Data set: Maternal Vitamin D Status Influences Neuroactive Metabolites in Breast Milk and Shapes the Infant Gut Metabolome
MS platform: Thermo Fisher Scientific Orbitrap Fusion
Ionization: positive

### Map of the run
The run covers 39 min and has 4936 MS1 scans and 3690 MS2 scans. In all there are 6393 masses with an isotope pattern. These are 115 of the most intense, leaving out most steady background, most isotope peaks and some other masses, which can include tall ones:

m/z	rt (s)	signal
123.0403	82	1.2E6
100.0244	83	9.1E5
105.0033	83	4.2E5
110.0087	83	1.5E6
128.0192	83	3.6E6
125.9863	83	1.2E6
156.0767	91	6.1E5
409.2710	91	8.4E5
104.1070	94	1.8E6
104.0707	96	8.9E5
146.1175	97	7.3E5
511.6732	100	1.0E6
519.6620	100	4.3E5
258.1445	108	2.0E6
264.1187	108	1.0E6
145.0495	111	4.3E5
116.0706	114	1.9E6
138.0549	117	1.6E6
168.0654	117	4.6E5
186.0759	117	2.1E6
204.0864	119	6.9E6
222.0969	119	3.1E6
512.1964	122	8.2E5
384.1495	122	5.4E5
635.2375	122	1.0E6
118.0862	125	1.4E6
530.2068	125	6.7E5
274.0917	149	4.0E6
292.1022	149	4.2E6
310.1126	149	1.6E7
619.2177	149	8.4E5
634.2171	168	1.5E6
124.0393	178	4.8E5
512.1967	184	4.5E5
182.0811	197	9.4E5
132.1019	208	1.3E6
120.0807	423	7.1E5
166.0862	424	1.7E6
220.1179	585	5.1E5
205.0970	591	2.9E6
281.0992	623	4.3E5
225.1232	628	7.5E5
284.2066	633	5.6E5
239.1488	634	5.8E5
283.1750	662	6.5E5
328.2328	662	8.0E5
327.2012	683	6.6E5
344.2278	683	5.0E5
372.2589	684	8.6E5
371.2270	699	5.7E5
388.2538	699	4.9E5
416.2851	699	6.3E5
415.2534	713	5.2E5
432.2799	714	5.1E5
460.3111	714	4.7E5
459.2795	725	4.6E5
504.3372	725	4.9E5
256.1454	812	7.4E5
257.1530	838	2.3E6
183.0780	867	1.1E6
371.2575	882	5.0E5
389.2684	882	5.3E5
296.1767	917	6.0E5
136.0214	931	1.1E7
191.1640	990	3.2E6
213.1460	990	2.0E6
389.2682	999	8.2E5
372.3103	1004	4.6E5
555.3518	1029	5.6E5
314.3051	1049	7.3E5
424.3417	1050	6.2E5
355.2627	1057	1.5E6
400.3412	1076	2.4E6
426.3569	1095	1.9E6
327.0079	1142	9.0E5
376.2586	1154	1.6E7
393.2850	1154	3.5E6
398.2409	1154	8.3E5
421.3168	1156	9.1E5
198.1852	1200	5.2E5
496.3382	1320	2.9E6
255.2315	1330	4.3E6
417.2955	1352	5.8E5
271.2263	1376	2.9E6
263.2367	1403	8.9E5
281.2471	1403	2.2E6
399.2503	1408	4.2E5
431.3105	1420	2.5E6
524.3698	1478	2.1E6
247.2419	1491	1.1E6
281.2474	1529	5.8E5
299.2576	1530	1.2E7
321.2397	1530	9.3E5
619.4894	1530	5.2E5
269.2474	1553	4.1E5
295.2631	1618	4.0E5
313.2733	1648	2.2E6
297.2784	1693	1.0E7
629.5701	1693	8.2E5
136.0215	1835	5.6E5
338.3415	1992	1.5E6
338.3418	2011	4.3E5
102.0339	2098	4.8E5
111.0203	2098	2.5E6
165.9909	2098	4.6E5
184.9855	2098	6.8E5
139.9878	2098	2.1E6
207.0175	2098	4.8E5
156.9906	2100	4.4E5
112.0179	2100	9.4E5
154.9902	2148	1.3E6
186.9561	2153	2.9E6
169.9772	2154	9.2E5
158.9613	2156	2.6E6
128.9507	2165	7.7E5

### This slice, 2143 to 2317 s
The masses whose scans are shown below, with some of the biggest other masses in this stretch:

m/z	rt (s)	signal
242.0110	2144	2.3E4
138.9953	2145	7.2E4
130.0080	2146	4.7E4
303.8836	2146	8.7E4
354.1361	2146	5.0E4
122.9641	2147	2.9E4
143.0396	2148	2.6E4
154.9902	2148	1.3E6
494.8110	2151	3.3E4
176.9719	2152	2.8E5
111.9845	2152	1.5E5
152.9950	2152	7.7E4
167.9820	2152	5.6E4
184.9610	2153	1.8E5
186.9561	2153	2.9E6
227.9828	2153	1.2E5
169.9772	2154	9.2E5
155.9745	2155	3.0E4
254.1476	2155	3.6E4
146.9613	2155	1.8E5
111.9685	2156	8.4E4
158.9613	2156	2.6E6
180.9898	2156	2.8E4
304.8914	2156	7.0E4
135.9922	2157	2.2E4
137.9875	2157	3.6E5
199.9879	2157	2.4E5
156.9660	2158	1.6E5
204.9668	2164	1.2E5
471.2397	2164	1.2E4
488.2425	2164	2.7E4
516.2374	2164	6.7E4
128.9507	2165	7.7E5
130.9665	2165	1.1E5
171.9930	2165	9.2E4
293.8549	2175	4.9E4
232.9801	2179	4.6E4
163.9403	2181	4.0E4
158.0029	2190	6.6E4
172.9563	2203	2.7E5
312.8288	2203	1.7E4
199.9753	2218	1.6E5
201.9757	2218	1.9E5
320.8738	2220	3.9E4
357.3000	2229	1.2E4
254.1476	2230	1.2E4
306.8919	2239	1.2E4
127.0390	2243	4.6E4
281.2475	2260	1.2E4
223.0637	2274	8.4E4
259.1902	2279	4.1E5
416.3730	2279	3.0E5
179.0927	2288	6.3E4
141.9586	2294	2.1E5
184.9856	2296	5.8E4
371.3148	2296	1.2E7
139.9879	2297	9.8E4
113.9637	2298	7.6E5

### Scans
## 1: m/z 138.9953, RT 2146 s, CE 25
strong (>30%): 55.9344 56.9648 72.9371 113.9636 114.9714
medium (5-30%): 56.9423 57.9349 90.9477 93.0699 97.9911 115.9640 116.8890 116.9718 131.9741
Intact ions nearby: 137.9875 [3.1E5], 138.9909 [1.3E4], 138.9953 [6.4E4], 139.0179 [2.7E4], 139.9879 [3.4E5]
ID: Reads as inorganic or metal-containing ion. The spectrum may be mixed.

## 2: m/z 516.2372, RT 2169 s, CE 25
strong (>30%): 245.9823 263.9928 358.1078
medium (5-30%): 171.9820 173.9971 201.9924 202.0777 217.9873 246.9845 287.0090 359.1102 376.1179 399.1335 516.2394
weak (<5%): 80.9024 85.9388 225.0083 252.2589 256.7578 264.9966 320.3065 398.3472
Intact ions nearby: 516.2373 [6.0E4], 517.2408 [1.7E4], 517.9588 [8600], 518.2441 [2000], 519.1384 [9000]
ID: Candidate ion formulas, none certain: C23H38N3O8S+, score 0.18.

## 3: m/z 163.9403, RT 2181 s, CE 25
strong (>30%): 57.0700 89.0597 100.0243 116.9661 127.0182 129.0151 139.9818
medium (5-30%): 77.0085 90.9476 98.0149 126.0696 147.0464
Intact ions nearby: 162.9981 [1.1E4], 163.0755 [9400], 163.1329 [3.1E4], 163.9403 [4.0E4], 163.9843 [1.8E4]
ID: No confident match or formula.

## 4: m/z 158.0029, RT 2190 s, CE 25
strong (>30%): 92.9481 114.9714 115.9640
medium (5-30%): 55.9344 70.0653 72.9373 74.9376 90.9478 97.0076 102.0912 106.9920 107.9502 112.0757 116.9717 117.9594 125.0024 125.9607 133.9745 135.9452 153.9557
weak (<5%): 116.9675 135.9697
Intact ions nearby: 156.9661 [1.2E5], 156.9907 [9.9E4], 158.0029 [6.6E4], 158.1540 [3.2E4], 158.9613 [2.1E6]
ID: Reads as inorganic or metal-containing ion. The spectrum may be mixed.

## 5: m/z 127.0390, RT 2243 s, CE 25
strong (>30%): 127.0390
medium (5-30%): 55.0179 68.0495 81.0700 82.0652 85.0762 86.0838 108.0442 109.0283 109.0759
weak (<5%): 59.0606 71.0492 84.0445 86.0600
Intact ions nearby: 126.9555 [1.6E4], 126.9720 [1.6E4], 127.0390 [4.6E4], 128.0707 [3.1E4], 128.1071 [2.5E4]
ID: Tentative composition C6H7O3+. The call may need more than this one scan. The spectrum may be mixed.

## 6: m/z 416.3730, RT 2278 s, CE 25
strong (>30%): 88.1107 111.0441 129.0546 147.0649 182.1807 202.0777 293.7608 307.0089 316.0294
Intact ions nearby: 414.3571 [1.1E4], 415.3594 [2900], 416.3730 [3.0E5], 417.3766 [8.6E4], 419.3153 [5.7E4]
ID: Tentative composition C24H50NO4+.

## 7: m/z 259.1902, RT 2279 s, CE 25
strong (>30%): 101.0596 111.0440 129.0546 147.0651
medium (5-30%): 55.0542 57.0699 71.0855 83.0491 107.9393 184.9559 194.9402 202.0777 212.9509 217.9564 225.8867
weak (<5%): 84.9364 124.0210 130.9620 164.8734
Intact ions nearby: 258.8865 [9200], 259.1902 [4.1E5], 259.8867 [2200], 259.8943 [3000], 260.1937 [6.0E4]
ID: Likely Mono(2-ethylhexyl) adipate, CCCCC(CC)COC(=O)CCCCC(=O)O or a close isomer (C14H26O4, [M+H]+). Class: Fatty Acyls.
Annotated peaks: 55.0542 = C4H7+; 57.0699 = C4H9+; 71.0855 = C5H11+ loss of C9H16O4; 83.0491 = C5H7O+ loss of C9H20O3; 101.0596 = C5H9O2+ loss of C9H18O2; 111.0440 = C6H7O2+; 129.0546 = C6H9O3+ loss of C8H18O; 147.0651 = C6H11O4+ loss of C8H16
Structure candidates for C14H26O4 [M+H]+, most likely first: 0.20 Mono(2-ethylhexyl) adipate, CCCCC(CC)COC(=O)CCCCC(=O)O; 0.04 Diisobutyl adipate, CC(C)COC(=O)CCCCC(=O)OCC(C)C; 0.76 none of these

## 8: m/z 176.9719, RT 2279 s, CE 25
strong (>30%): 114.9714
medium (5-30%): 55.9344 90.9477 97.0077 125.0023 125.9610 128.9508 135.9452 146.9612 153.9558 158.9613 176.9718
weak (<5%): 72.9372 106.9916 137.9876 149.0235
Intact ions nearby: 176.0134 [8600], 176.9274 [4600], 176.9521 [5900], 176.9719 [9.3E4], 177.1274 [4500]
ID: Reads as inorganic or metal-containing ion.

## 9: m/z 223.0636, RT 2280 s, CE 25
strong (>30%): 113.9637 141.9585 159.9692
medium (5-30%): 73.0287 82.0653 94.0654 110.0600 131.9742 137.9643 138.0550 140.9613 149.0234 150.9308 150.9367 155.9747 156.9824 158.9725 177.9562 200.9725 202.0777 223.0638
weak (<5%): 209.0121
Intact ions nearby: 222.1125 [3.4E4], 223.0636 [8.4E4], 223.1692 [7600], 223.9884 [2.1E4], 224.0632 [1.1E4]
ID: Fragments with one fitting formula: 110.0600 C6H8NO+, 94.0654 C6H8N+, 82.0653 C5H8N+, 73.0287 C3H5O2+.

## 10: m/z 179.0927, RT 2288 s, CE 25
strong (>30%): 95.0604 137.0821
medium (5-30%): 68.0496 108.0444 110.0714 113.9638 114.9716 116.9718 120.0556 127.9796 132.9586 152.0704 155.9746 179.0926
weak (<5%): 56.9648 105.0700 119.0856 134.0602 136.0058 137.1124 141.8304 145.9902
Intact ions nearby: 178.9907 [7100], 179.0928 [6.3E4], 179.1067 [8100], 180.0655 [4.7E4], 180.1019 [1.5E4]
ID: Tentative composition C8H11N4O+.
Annotated peaks: 68.0496 = C4H6N+ loss of C4H5N3O; 95.0604 = C5H7N2+ loss of C3H4N2O; 108.0444 = C6H6NO+ loss of C2H5N3; 110.0714 = C5H8N3+ loss of C3H3NO; 120.0556 = C6H6N3+ loss of C2H5NO; 137.0821 = C6H9N4+ loss of C2H2O; 179.0926 = C8H11N4O+ (precursor)

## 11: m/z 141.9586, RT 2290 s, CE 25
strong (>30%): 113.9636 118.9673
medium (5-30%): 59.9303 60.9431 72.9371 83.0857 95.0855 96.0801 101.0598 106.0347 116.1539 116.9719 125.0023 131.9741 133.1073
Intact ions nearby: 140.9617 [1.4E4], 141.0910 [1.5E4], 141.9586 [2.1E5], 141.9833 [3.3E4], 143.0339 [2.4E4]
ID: Reads as inorganic or metal-containing ion.

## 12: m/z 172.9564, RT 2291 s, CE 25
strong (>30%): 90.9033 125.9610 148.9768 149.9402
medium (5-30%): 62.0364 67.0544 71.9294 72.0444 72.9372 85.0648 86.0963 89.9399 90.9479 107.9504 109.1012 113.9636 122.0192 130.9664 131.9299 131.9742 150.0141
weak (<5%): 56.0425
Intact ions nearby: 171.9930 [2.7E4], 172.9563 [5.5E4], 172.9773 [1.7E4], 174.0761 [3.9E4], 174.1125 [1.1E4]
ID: Reads as inorganic or metal-containing ion.

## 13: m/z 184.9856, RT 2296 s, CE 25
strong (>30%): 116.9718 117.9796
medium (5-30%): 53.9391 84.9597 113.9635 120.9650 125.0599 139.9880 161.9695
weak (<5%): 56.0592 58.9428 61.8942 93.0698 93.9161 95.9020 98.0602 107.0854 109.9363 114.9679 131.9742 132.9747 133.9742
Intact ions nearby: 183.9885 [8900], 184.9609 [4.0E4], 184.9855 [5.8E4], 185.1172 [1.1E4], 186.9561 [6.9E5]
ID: Reads as inorganic or metal-containing ion. The spectrum may be mixed.

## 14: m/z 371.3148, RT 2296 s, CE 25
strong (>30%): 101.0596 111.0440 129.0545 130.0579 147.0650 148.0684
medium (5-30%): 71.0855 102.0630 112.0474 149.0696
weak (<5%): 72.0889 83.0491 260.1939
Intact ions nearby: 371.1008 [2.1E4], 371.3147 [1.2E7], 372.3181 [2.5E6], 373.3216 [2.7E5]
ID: Likely Di(2-ethylhexyl) adipate, CCCCC(CC)COC(=O)CCCCC(=O)OCC(CC)CCCC or a close isomer (C22H42O4, [M+H]+). Class: Fatty Acyls.
Annotated peaks: 71.0855 = C5H11+; 101.0596 = C5H9O2+; 111.0440 = C6H7O2+; 129.0545 = C6H9O3+; 147.0650 = C6H11O4+
Structure candidates for C22H42O4 [M+H]+, most likely first: 0.44 Di(2-ethylhexyl) adipate, CCCCC(CC)COC(=O)CCCCC(=O)OCC(CC)CCCC; 0.56 none of these

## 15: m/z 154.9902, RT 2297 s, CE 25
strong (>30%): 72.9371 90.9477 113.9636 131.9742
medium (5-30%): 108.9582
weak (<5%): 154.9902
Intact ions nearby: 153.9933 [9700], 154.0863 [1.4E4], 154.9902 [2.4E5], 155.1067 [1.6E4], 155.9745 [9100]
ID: Reads as inorganic or metal-containing ion.

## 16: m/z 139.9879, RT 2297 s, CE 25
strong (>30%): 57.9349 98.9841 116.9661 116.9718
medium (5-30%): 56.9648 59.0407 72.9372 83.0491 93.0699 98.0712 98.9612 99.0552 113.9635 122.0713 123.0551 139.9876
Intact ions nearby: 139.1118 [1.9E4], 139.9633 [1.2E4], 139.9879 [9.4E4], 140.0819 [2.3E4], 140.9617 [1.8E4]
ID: Reads as inorganic or metal-containing ion.

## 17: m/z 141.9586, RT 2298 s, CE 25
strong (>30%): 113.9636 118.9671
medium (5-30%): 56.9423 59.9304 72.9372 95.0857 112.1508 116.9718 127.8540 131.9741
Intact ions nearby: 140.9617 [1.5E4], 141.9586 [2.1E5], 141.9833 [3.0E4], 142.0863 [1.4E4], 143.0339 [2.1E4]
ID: Reads as inorganic or metal-containing ion.

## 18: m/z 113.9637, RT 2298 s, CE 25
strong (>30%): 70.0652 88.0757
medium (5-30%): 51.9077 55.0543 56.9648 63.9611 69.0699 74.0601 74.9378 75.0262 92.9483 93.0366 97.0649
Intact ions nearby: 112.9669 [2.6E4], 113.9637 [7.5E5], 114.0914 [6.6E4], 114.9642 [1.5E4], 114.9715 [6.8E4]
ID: Unknown.

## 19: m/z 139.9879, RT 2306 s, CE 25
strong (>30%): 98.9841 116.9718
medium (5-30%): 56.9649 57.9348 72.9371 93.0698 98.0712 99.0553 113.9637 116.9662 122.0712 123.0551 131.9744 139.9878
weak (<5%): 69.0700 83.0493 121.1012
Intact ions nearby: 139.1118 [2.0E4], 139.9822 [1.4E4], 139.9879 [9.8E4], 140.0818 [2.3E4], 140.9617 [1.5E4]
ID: Reads as inorganic or metal-containing ion.

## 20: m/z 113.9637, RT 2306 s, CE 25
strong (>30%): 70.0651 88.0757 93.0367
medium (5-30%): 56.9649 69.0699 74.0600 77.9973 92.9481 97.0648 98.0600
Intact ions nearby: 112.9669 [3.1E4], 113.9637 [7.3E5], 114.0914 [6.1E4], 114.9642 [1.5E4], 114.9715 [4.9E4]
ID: No confident match or formula.

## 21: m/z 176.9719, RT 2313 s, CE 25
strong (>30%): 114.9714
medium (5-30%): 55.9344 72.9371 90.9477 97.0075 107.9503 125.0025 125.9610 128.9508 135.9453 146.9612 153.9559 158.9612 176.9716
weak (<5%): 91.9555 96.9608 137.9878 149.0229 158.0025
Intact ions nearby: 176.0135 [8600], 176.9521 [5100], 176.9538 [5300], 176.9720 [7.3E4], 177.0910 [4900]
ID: Reads as inorganic or metal-containing ion.

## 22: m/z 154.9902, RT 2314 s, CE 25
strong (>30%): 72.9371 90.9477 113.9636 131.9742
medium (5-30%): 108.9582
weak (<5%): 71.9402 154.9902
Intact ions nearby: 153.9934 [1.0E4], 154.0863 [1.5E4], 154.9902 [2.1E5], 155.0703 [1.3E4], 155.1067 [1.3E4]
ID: Reads as inorganic or metal-containing ion.

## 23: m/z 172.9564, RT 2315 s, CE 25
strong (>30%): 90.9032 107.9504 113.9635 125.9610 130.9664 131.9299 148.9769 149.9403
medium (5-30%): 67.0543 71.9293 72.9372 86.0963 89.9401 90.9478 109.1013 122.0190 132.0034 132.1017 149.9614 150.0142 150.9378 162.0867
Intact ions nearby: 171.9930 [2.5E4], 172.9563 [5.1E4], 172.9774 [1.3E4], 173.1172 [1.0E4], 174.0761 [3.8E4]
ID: Reads as inorganic or metal-containing ion.

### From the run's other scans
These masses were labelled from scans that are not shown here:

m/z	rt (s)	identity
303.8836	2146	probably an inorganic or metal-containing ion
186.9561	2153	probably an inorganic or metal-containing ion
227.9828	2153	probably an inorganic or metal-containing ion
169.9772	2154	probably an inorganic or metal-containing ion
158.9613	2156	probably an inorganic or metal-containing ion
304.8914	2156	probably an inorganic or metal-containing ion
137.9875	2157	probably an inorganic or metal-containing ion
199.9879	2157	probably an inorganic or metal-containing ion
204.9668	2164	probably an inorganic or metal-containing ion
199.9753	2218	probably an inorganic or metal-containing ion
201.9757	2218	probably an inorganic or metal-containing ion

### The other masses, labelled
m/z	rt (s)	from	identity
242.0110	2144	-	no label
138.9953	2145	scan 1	probably an inorganic or metal-containing ion
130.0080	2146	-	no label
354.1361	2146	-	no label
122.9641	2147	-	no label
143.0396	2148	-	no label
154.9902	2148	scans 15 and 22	probably an inorganic or metal-containing ion
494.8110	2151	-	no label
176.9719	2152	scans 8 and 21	probably an inorganic or metal-containing ion
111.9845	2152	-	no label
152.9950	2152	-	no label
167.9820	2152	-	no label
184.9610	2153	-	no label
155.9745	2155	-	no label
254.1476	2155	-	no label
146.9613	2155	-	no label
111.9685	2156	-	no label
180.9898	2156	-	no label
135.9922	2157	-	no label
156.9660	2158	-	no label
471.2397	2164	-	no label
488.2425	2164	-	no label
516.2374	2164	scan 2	no label
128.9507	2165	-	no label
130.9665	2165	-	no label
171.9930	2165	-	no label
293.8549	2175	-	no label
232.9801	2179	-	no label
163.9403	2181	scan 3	no label
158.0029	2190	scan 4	probably an inorganic or metal-containing ion
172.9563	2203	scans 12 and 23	probably an inorganic or metal-containing ion
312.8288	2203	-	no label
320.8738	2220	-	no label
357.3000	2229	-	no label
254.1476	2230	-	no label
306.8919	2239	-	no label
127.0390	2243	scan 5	tentatively C6H7O3+ (the spectrum may be mixed)
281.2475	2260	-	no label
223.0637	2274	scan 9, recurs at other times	no label (perhaps background, or a peak's tail)
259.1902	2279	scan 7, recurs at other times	likely Mono(2-ethylhexyl) adipate or an isomer, C14H26O4 [M+H]+, usually a lab contaminant (perhaps background, or a peak's tail)
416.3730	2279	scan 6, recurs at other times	tentatively C24H50NO4+ (perhaps background, or a peak's tail)
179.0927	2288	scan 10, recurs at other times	tentatively C8H11N4O+ (perhaps background, or a peak's tail)
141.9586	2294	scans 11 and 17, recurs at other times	probably an inorganic or metal-containing ion (perhaps background, or a peak's tail)
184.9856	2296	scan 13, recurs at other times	probably an inorganic or metal-containing ion (perhaps background, or a peak's tail)
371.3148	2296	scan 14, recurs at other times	likely Di(2-ethylhexyl) adipate or an isomer, C22H42O4 [M+H]+, usually a lab contaminant (perhaps background, or a peak's tail)
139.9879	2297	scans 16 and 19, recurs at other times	probably an inorganic or metal-containing ion (perhaps background, or a peak's tail)
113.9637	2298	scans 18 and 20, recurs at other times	no label (perhaps background, or a peak's tail)